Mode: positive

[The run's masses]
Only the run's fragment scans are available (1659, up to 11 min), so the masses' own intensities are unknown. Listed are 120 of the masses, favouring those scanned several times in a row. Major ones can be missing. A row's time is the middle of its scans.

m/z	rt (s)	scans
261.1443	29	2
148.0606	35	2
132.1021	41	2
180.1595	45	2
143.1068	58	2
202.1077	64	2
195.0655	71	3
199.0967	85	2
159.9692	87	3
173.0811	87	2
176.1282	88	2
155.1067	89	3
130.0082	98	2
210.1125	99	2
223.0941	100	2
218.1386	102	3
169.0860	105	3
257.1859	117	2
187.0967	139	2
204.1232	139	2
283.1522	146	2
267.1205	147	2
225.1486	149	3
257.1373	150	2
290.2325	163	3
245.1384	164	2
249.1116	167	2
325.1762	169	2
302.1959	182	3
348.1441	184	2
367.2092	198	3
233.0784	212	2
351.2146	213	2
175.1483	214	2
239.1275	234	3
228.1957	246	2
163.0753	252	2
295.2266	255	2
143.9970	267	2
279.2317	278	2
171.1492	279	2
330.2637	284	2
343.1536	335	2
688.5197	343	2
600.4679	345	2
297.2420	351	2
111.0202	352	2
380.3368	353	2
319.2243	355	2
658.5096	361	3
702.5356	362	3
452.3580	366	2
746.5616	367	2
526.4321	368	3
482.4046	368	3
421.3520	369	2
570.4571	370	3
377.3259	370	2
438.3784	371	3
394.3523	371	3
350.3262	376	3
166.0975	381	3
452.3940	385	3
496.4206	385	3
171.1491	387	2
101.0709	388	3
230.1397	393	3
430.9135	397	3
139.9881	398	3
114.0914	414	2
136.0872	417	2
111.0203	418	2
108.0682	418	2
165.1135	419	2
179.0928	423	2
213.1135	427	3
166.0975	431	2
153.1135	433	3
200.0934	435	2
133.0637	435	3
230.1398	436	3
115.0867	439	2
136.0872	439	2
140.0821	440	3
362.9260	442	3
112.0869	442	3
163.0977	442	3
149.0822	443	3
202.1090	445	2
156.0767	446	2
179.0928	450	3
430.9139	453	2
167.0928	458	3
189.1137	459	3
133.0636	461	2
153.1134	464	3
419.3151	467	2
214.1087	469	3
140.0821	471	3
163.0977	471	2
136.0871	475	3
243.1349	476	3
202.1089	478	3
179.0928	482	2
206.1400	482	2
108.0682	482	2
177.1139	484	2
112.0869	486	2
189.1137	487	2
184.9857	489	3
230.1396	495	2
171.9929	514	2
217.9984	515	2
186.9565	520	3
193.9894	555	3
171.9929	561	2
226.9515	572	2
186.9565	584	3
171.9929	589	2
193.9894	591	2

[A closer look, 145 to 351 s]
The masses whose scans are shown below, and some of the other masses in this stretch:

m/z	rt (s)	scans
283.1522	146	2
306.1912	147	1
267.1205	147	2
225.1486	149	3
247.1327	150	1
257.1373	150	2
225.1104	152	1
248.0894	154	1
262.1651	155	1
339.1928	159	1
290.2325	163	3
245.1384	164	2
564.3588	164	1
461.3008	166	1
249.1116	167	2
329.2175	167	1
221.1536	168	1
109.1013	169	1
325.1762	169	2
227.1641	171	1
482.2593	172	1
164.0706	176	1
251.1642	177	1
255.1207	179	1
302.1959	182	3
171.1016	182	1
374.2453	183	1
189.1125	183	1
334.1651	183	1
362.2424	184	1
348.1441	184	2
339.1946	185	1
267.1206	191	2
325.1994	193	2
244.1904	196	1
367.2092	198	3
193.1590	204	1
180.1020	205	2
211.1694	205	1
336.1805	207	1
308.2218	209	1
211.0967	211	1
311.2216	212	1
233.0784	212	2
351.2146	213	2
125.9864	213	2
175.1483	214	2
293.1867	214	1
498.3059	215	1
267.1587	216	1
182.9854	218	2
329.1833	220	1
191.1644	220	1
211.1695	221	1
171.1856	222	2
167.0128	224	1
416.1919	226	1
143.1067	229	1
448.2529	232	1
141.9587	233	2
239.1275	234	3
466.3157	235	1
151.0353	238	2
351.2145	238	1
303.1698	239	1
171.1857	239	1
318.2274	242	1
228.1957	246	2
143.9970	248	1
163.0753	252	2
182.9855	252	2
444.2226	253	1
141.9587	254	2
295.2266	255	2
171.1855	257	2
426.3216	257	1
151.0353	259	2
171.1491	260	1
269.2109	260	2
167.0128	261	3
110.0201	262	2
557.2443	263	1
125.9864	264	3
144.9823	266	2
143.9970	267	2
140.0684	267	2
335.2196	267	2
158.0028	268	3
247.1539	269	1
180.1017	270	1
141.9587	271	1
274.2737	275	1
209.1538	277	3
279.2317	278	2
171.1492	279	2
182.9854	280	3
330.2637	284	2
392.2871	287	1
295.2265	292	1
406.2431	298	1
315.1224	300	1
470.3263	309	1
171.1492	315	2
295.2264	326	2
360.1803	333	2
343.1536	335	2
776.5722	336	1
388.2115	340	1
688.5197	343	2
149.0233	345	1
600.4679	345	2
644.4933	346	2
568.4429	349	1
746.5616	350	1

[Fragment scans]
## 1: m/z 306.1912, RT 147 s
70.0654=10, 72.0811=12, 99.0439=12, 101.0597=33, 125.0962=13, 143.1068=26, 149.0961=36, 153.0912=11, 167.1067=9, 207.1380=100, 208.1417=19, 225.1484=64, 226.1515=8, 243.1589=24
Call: Likely formula C14H24O6 ([M+NH4]+, ion C14H28NO6+). Confidence 0.86.
Peak formulas, by exact mass:
- 99.0439 C5H7O2+
- 101.0597 C5H9O2+
- 125.0962 C8H13O+
- 143.1068 C8H15O2+
- 149.0961 C10H13O+
- 153.0912 C9H13O2+
- 167.1067 C10H15O2+
- 207.1380 C13H19O2+
- 225.1484 C13H21O3+
- 243.1589 C13H23O4+ loss of CH5NO2

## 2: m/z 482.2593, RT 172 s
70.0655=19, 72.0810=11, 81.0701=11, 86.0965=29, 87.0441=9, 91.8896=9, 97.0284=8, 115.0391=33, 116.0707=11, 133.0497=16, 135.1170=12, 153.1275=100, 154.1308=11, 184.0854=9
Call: Composition C21H40NO11+; not identified further. A better scan would help confirm this. Confidence 0.95.
Peak formulas, by exact mass:
- 81.0701 C6H9+
- 87.0441 C4H7O2+
- 97.0284 C5H5O2+
- 115.0391 C5H7O3+
- 133.0497 C5H9O4+
- 135.1170 C10H15+
- 153.1275 C10H17O+

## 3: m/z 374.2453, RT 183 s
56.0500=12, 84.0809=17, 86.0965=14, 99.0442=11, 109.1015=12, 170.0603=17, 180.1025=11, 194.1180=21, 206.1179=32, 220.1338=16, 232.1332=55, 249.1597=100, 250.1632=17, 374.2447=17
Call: Likely formula C21H31N3O3 ([M+H]+, ion C21H32N3O3+). Confidence 0.78.
Peak formulas, by exact mass:
- 56.0500 C3H6N+
- 84.0809 C5H10N+
- 86.0965 C5H12N+
- 99.0442 C5H7O2+
- 109.1015 C8H13+
- 170.0603 C11H8NO+
- 180.1025 C10H14NO2+
- 194.1180 C11H16NO2+
- 206.1179 C12H16NO2+
- 220.1338 C13H18NO2+
- 232.1332 C14H18NO2+
- 249.1597 C14H21N2O2+
- 374.2447 C21H32N3O3+ (precursor)

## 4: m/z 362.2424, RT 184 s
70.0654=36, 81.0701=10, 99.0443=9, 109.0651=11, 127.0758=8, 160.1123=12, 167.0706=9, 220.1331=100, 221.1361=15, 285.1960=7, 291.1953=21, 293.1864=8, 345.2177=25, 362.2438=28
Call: Low-mass fragments fit 167.0706 C9H11O3+, 160.1123 C11H14N+, 127.0758 C7H11O2+, 109.0651 C7H9O+, 99.0443 C5H7O2+, 81.0701 C6H9+, 70.0654 C4H8N+.

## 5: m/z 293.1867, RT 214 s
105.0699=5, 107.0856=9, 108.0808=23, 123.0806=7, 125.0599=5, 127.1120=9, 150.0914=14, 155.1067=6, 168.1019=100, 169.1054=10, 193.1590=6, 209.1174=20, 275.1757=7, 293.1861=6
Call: Composition C16H25N2O3+; not identified further. A better scan would help confirm this. Confidence 0.92.
Peak formulas, by exact mass:
- 105.0699 C8H9+
- 107.0856 C8H11+
- 108.0808 C7H10N+
- 123.0806 C8H11O+
- 125.0599 C7H9O2+
- 127.1120 C8H15O+
- 150.0914 C9H12NO+
- 155.1067 C9H15O2+
- 168.1019 C9H14NO2+
- 193.1590 C13H21O+
- 209.1174 C12H17O3+ loss of C4H8N2
- 275.1757 C16H23N2O2+ loss of H2O
- 293.1861 C16H25N2O3+ (precursor)

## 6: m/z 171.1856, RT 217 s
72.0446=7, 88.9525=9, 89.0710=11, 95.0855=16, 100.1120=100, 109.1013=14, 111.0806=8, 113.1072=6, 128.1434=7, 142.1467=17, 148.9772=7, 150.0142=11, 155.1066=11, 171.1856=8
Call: Likely formula C10H22N2 ([M+H]+, ion C10H23N2+). Confidence 0.84.
Structure candidates for C10H22N2 [M+H]+, most likely first:
- N,N,N',N'-tetraethylethene-1,2-diamine, CCN(C=CN(CC)CC)CC, p=0.16
- not listed, p=0.84
Peak formulas, by exact mass:
- 100.1120 C6H14N+ loss of C4H9N
- 113.1072 C6H13N2+ loss of C4H10
- 128.1434 C8H18N+ loss of C2H5N
- 171.1856 C10H23N2+ (precursor)

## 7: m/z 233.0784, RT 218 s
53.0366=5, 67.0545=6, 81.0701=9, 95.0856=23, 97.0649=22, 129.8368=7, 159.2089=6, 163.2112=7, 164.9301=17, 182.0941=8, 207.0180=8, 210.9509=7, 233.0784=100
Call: Best ion formula, uncertain: C11H14NaO4+. Confidence 0.66. Class: Carboxylic acids and derivatives.
Structure candidates for C11H14O4 [M+Na]+, most likely first:
- Dimethyl carbate, COC(=O)C1C2C=CC(C2)C1C(=O)OC, p=0.36
- COC(=O)CC1C2C=CC(C2)C1C(=O)O, p=0.04
- O=C(O)CCC1C2C=CC(C2)C1C(=O)O, p=0.03
- not listed, p=0.57
Peak formulas, by exact mass:
- 67.0545 C5H7+
- 81.0701 C6H9+
- 95.0856 C7H11+
- 97.0649 C6H9O+
- 182.0941 C10H14O3+•
- 233.0784 C11H14NaO4+ (precursor)

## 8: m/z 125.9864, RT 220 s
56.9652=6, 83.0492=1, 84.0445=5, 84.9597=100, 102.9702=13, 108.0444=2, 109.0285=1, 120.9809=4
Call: Reads as calcium adduct ion (CaC3H4NO2+). Confidence 0.65.

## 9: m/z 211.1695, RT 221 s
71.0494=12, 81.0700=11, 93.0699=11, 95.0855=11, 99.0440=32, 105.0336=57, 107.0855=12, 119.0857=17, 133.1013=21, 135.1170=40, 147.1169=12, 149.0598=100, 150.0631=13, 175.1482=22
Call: Likely formula C13H22O2 ([M+H]+, ion C13H23O2+).

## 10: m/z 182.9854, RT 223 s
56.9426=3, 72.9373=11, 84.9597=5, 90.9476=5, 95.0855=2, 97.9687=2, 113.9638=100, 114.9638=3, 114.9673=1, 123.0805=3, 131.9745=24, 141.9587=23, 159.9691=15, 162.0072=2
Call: Likely inorganic or metal-containing ion. Confidence 0.80.

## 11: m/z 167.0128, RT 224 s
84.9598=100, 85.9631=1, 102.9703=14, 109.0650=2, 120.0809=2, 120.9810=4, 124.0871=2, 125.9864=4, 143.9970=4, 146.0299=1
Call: Likely inorganic or metal-containing ion. Confidence 0.80.

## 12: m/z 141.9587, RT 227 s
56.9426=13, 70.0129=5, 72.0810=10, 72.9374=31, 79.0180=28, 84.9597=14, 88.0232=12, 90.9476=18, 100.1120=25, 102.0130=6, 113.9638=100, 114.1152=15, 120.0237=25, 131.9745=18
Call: Reads as iron adduct ion (FeC3H4NO2+). Confidence 0.97.

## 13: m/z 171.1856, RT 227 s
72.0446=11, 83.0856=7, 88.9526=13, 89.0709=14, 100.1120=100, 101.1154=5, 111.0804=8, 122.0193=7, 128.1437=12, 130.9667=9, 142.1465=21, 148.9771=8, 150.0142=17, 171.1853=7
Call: Likely formula C10H22N2 ([M+H]+, ion C10H23N2+). Confidence 0.85.
Structure candidates for C10H22N2 [M+H]+, most likely first:
- N,N,N',N'-tetraethylethene-1,2-diamine, CCN(C=CN(CC)CC)CC, p=0.17
- not listed, p=0.83
Peak formulas, by exact mass:
- 83.0856 C6H11+ loss of C4H12N2
- 100.1120 C6H14N+ loss of C4H9N
- 128.1437 C8H18N+ loss of C2H5N
- 171.1853 C10H23N2+ (precursor)

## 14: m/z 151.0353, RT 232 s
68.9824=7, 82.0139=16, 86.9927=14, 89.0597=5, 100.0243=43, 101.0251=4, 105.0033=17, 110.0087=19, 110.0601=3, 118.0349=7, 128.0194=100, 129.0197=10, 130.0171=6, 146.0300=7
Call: Reads as magnesium adduct ion (MgC5H7N2O2+). Confidence 0.79.

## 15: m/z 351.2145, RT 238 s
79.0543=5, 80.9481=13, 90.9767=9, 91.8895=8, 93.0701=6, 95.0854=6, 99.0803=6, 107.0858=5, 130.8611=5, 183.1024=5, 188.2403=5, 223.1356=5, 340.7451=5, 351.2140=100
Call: Best ion formula, uncertain: C18H32NaO5+. Another ion of the same compound would help confirm this.

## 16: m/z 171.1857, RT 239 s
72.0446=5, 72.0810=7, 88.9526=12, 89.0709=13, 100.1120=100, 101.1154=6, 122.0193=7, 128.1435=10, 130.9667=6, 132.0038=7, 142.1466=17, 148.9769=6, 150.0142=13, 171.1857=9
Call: Likely formula C10H22N2 ([M+H]+, ion C10H23N2+). Confidence 0.86.
Structure candidates for C10H22N2 [M+H]+, most likely first:
- N,N,N',N'-tetraethylethene-1,2-diamine, CCN(C=CN(CC)CC)CC, p=0.17
- not listed, p=0.83
Peak formulas, by exact mass:
- 72.0810 C4H10N+ loss of C6H13N
- 100.1120 C6H14N+ loss of C4H9N
- 128.1435 C8H18N+ loss of C2H5N
- 171.1857 C10H23N2+ (precursor)

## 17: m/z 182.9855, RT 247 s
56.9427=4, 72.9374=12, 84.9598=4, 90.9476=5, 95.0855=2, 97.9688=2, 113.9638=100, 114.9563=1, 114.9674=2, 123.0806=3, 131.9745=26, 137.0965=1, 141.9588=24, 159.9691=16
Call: Likely inorganic or metal-containing ion. Confidence 0.80.

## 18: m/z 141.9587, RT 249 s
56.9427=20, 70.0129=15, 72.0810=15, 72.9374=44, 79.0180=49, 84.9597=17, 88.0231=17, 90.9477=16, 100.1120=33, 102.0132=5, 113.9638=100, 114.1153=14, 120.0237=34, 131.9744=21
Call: Reads as iron adduct ion (FeC3H4NO2+). Confidence 0.97.

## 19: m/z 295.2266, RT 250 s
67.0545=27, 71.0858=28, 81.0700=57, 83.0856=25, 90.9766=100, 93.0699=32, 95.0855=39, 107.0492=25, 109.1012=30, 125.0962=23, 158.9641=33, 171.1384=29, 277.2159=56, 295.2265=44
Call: Likely formula C18H30O3 ([M+H]+, ion C18H31O3+). Confidence 0.83.
Peak formulas, by exact mass:
- 67.0545 C5H7+
- 71.0858 C5H11+
- 81.0700 C6H9+
- 83.0856 C6H11+
- 93.0699 C7H9+
- 95.0855 C7H11+
- 107.0492 C7H7O+
- 109.1012 C8H13+
- 125.0962 C8H13O+
- 171.1384 C10H19O2+
- 277.2159 C18H29O2+ loss of H2O
- 295.2265 C18H31O3+ (precursor)

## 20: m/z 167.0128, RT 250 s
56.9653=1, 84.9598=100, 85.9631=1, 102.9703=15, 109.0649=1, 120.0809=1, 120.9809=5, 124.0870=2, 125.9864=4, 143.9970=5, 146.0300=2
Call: Likely inorganic or metal-containing ion. Confidence 0.80.

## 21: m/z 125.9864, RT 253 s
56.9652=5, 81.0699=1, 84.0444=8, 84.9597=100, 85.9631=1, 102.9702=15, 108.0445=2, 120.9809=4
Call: Reads as calcium adduct ion (CaC3H4NO2+). Confidence 0.65.

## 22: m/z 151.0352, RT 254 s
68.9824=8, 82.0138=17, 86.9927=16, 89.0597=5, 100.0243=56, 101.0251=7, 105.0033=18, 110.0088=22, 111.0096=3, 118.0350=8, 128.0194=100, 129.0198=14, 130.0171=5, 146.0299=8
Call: Reads as magnesium adduct ion (MgC5H7N2O2+). Confidence 0.79.

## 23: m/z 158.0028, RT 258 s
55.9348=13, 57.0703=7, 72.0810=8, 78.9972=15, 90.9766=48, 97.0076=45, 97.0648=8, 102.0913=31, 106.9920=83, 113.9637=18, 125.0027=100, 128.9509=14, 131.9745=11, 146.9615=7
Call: Unknown.

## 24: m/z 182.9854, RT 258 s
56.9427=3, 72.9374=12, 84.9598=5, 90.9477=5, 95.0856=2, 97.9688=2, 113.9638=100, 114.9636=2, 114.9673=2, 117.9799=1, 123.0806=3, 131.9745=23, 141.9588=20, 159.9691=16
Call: Likely inorganic or metal-containing ion. Confidence 0.80.

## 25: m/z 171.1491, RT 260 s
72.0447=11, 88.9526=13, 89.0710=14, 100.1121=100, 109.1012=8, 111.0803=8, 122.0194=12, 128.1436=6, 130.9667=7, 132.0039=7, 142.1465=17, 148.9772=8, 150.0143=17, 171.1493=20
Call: Likely formula C9H18N2O ([M+H]+, ion C9H19N2O+). Confidence 0.85.
Peak formulas, by exact mass:
- 72.0447 C3H6NO+ loss of C6H13N
- 89.0710 C3H9N2O+ loss of C6H10
- 100.1121 C6H14N+ loss of C3H5NO
- 109.1012 C8H13+ loss of CH6N2O
- 111.0803 C7H11O+ loss of C2H8N2
- 128.1436 C8H18N+ loss of HNCO
- 171.1493 C9H19N2O+ (precursor)

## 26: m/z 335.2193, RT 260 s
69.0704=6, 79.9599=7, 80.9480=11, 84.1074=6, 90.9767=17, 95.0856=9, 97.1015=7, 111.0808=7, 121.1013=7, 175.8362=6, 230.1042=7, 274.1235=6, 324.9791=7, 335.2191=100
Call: Best ion formula, uncertain: C18H32NaO4+. A better scan would help confirm this.

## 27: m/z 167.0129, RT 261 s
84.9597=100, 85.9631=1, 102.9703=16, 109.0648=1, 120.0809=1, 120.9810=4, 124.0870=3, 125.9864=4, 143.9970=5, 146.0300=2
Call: Likely inorganic or metal-containing ion. Confidence 0.80.

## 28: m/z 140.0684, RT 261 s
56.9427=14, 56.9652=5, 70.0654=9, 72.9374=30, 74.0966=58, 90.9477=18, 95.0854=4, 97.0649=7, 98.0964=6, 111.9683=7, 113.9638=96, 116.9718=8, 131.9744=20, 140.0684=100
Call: Low-mass fragments fit 70.0654 C4H8N+.

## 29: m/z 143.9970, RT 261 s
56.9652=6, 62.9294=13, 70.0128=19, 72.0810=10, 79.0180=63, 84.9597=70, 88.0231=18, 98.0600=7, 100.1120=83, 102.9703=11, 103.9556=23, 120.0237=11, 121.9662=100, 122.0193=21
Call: Low-mass fragments fit 79.0180 C5H3O+.

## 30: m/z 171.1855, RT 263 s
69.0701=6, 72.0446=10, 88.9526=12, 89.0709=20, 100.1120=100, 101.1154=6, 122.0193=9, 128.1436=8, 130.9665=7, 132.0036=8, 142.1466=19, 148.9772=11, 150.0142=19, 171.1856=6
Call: Likely formula C10H22N2 ([M+H]+, ion C10H23N2+). Confidence 0.84.
Peak formulas, by exact mass:
- 69.0701 C5H9+
- 100.1120 C6H14N+ loss of C4H9N
- 128.1436 C8H18N+ loss of C2H5N
- 171.1856 C10H23N2+ (precursor)

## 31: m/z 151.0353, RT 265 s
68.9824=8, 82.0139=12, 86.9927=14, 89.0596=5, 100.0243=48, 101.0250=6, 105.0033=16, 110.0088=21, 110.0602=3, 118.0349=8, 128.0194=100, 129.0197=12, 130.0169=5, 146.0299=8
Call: Reads as magnesium adduct ion (MgC5H7N2O2+). Confidence 0.79.

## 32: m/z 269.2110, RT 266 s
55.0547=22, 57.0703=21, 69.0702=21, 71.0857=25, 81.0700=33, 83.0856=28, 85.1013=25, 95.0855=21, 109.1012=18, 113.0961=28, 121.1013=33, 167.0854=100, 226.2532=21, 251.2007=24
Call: Composition C16H29O3+; not identified further. Confidence 1.00.
Peak formulas, by exact mass:
- 55.0547 C4H7+
- 57.0703 C4H9+
- 69.0702 C5H9+
- 71.0857 C5H11+
- 81.0700 C6H9+
- 83.0856 C6H11+
- 85.1013 C6H13+
- 95.0855 C7H11+
- 109.1012 C8H13+
- 113.0961 C7H13O+
- 121.1013 C9H13+
- 251.2007 C16H27O2+ loss of H2O

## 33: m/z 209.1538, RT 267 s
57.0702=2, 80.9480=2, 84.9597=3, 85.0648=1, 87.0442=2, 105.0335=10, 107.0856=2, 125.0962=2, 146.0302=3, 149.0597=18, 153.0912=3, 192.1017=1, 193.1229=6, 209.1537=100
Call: Best ion formula, uncertain: C13H21O2+.

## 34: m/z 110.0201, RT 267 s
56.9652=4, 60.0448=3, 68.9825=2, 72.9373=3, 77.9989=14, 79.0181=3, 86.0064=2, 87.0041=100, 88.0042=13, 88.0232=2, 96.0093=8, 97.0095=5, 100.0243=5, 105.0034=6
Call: Likely inorganic or metal-containing ion. Confidence 0.91.

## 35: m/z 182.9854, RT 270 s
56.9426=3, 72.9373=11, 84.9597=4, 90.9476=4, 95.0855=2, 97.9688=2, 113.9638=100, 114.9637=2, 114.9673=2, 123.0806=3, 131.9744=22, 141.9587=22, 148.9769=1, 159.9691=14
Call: Likely inorganic or metal-containing ion. Confidence 0.80.

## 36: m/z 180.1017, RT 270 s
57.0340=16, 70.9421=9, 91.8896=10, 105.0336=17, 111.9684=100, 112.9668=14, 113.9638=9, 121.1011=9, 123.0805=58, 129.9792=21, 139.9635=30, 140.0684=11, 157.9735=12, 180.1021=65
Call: Best ion formula, uncertain: C10H14NO2+. Much of the strong signal is not assigned to this ion.

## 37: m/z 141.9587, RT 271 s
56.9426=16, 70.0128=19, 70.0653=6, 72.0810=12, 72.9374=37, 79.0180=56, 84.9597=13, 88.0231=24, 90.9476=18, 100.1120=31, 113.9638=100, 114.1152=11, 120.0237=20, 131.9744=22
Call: Reads as iron adduct ion (FeC3H4NO2+). Confidence 0.97.

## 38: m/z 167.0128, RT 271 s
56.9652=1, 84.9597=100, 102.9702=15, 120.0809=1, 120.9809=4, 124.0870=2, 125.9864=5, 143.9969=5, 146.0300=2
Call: Likely inorganic or metal-containing ion. Confidence 0.80.

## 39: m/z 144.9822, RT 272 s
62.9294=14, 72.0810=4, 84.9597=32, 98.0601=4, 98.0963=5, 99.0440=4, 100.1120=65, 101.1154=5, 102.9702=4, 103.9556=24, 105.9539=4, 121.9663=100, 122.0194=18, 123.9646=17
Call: Likely inorganic or metal-containing ion. A better scan would help confirm this. Confidence 0.78.

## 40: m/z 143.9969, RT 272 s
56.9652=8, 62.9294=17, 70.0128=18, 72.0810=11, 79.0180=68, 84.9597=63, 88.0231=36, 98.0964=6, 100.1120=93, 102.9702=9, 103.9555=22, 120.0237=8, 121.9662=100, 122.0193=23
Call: Low-mass fragments fit 79.0180 C5H3O+.

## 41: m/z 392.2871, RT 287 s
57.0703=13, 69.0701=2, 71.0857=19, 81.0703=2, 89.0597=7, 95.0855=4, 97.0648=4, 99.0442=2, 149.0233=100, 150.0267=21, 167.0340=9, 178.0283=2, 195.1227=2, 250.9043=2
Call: Likely 12-Ketolithocholic acid, CC(CCC(=O)O)C1CCC2C3CCC4CC(O)CCC4(C)C3CC(=O)C12C or a close isomer (C24H38O4, [M+H]+). Confidence 0.79. Class: Steroids and steroid derivatives. The selected precursor is its M+1 isotope peak.

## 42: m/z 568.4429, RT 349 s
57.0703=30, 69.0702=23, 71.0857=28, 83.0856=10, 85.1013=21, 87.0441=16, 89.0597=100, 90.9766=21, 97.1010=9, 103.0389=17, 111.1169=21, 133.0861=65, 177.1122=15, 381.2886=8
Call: Best ion formula, uncertain: C29H62NO9+. Confidence 0.68.
Peak formulas, by exact mass:
- 57.0703 C4H9+
- 69.0702 C5H9+
- 71.0857 C5H11+
- 83.0856 C6H11+
- 85.1013 C6H13+
- 87.0441 C4H7O2+
- 89.0597 C4H9O2+
- 97.1010 C7H13+
- 103.0389 C4H7O3+
- 111.1169 C8H15+
- 133.0861 C6H13O3+
- 177.1122 C8H17O4+

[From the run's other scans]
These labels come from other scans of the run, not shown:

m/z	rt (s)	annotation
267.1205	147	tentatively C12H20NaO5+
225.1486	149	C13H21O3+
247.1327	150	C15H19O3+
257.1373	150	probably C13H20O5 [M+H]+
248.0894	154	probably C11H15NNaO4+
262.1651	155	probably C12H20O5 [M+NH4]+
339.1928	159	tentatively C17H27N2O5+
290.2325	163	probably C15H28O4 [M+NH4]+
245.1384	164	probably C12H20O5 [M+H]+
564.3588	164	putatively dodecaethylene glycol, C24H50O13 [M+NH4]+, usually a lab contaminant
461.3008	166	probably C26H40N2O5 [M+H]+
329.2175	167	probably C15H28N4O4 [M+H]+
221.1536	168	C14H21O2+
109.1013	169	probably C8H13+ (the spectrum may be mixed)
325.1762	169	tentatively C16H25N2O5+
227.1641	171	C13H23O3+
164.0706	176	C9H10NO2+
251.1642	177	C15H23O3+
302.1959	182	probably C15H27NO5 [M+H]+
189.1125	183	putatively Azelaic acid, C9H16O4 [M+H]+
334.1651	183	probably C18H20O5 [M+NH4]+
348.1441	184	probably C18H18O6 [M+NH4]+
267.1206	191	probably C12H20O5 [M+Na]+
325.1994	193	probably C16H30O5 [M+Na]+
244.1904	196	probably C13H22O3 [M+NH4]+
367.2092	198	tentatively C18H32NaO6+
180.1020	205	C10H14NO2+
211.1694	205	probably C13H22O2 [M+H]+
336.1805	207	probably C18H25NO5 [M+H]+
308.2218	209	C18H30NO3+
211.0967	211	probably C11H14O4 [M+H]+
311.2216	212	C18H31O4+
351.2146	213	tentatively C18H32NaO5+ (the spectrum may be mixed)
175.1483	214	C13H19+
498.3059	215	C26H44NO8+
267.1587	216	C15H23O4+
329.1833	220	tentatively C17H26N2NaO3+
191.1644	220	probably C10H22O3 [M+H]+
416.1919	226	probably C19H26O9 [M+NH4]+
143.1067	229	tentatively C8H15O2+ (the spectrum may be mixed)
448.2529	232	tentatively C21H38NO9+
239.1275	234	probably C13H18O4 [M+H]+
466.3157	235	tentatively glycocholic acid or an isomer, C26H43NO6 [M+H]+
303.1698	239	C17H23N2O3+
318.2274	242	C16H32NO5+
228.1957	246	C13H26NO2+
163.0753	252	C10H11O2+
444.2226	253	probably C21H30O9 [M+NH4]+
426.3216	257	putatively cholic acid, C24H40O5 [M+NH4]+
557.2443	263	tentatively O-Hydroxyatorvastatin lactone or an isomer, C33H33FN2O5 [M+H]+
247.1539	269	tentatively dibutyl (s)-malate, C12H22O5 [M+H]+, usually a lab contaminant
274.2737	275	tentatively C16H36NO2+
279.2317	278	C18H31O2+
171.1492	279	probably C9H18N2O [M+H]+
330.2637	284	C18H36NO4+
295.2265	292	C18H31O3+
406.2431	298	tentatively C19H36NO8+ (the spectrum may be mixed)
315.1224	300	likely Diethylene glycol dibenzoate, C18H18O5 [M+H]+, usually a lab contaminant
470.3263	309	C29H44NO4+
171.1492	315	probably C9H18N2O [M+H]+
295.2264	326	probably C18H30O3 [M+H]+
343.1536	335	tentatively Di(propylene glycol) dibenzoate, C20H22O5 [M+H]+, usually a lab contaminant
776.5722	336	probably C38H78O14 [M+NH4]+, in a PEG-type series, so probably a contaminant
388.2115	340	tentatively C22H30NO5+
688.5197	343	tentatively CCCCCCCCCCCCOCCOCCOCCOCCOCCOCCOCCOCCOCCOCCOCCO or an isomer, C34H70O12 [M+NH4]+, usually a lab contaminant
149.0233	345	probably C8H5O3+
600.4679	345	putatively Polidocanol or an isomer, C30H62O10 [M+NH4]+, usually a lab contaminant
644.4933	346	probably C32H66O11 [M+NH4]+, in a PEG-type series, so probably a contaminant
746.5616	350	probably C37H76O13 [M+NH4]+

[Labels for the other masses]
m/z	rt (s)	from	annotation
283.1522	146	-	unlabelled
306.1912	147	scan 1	probably C14H24O6 [M+NH4]+
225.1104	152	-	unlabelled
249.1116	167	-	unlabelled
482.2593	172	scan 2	probably C21H40NO11+
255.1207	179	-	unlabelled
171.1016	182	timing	probably [M+H-H2O]+ of the molecule that gives 189.1125 (putatively Azelaic acid)
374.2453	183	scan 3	probably C21H31N3O3 [M+H]+
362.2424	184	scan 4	unlabelled
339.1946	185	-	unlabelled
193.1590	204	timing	probably [M+H-H2O]+ of the molecule that gives 211.1694 (C13H22O2)
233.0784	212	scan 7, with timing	probably [M+Na]+ of the molecule that gives 211.0967 (C11H14O4)
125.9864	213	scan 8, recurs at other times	probably a calcium adduct ion (perhaps background, or a peak's tail)
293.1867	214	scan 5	probably C16H25N2O3+
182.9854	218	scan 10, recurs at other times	probably an inorganic or metal-containing ion (perhaps background, or a peak's tail)
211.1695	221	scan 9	probably C13H22O2 [M+H]+
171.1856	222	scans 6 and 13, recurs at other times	probably C10H22N2 [M+H]+ (perhaps background, or a peak's tail)
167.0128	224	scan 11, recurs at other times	probably an inorganic or metal-containing ion (perhaps background, or a peak's tail)
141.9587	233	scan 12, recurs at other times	probably an iron adduct ion (perhaps background, or a peak's tail)
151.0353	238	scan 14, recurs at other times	probably a magnesium adduct ion (perhaps background, or a peak's tail)
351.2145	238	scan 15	tentatively C18H32NaO5+
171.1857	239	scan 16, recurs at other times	probably C10H22N2 [M+H]+ (perhaps background, or a peak's tail)
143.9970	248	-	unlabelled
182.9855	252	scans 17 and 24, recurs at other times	probably an inorganic or metal-containing ion (perhaps background, or a peak's tail)
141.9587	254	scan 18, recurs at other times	probably an iron adduct ion (perhaps background, or a peak's tail)
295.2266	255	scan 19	probably C18H30O3 [M+H]+
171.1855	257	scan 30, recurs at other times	probably C10H22N2 [M+H]+ (perhaps background, or a peak's tail)
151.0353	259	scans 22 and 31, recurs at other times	probably a magnesium adduct ion (perhaps background, or a peak's tail)
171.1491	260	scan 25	probably C9H18N2O [M+H]+
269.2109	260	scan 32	C16H29O3+
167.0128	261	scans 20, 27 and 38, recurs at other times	probably an inorganic or metal-containing ion (perhaps background, or a peak's tail)
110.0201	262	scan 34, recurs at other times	probably an inorganic or metal-containing ion (perhaps background, or a peak's tail)
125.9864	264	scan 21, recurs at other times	probably a calcium adduct ion (perhaps background, or a peak's tail)
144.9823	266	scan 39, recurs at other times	probably an inorganic or metal-containing ion (perhaps background, or a peak's tail)
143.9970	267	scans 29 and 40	unlabelled
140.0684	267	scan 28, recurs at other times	unlabelled (perhaps background, or a peak's tail)
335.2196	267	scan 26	tentatively C18H32NaO4+
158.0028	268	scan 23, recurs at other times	unlabelled (perhaps background, or a peak's tail)
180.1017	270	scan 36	tentatively C10H14NO2+ (the spectrum may be mixed)
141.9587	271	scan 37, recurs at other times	probably an iron adduct ion (perhaps background, or a peak's tail)
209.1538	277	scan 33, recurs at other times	tentatively C13H21O2+ (perhaps background, or a peak's tail)
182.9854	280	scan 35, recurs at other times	probably an inorganic or metal-containing ion (perhaps background, or a peak's tail)
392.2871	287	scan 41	perhaps an isotope peak of C24H39O4+
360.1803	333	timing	probably [M+NH4]+ of the molecule that gives 343.1536 (tentatively Di(propylene glycol) dibenzoate), usually a lab contaminant
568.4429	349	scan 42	tentatively C29H62NO9+

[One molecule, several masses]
- At 183 s, 2 masses probably come from one molecule, putatively Azelaic acid (C9H16O4): 189.1125 [M+H]+ and 171.1016 [M+H-H2O]+.
- At 205 s, 2 masses probably come from one molecule, C13H22O2: 211.1694 [M+H]+ and 193.1590 [M+H-H2O]+.
- At 211 s, 2 masses probably come from one molecule, C11H14O4: 211.0967 [M+H]+ and 233.0784 [M+Na]+.
- At 335 s, 2 masses probably come from one molecule, tentatively Di(propylene glycol) dibenzoate (C20H22O5), usually a lab contaminant: 343.1536 [M+H]+ and 360.1803 [M+NH4]+.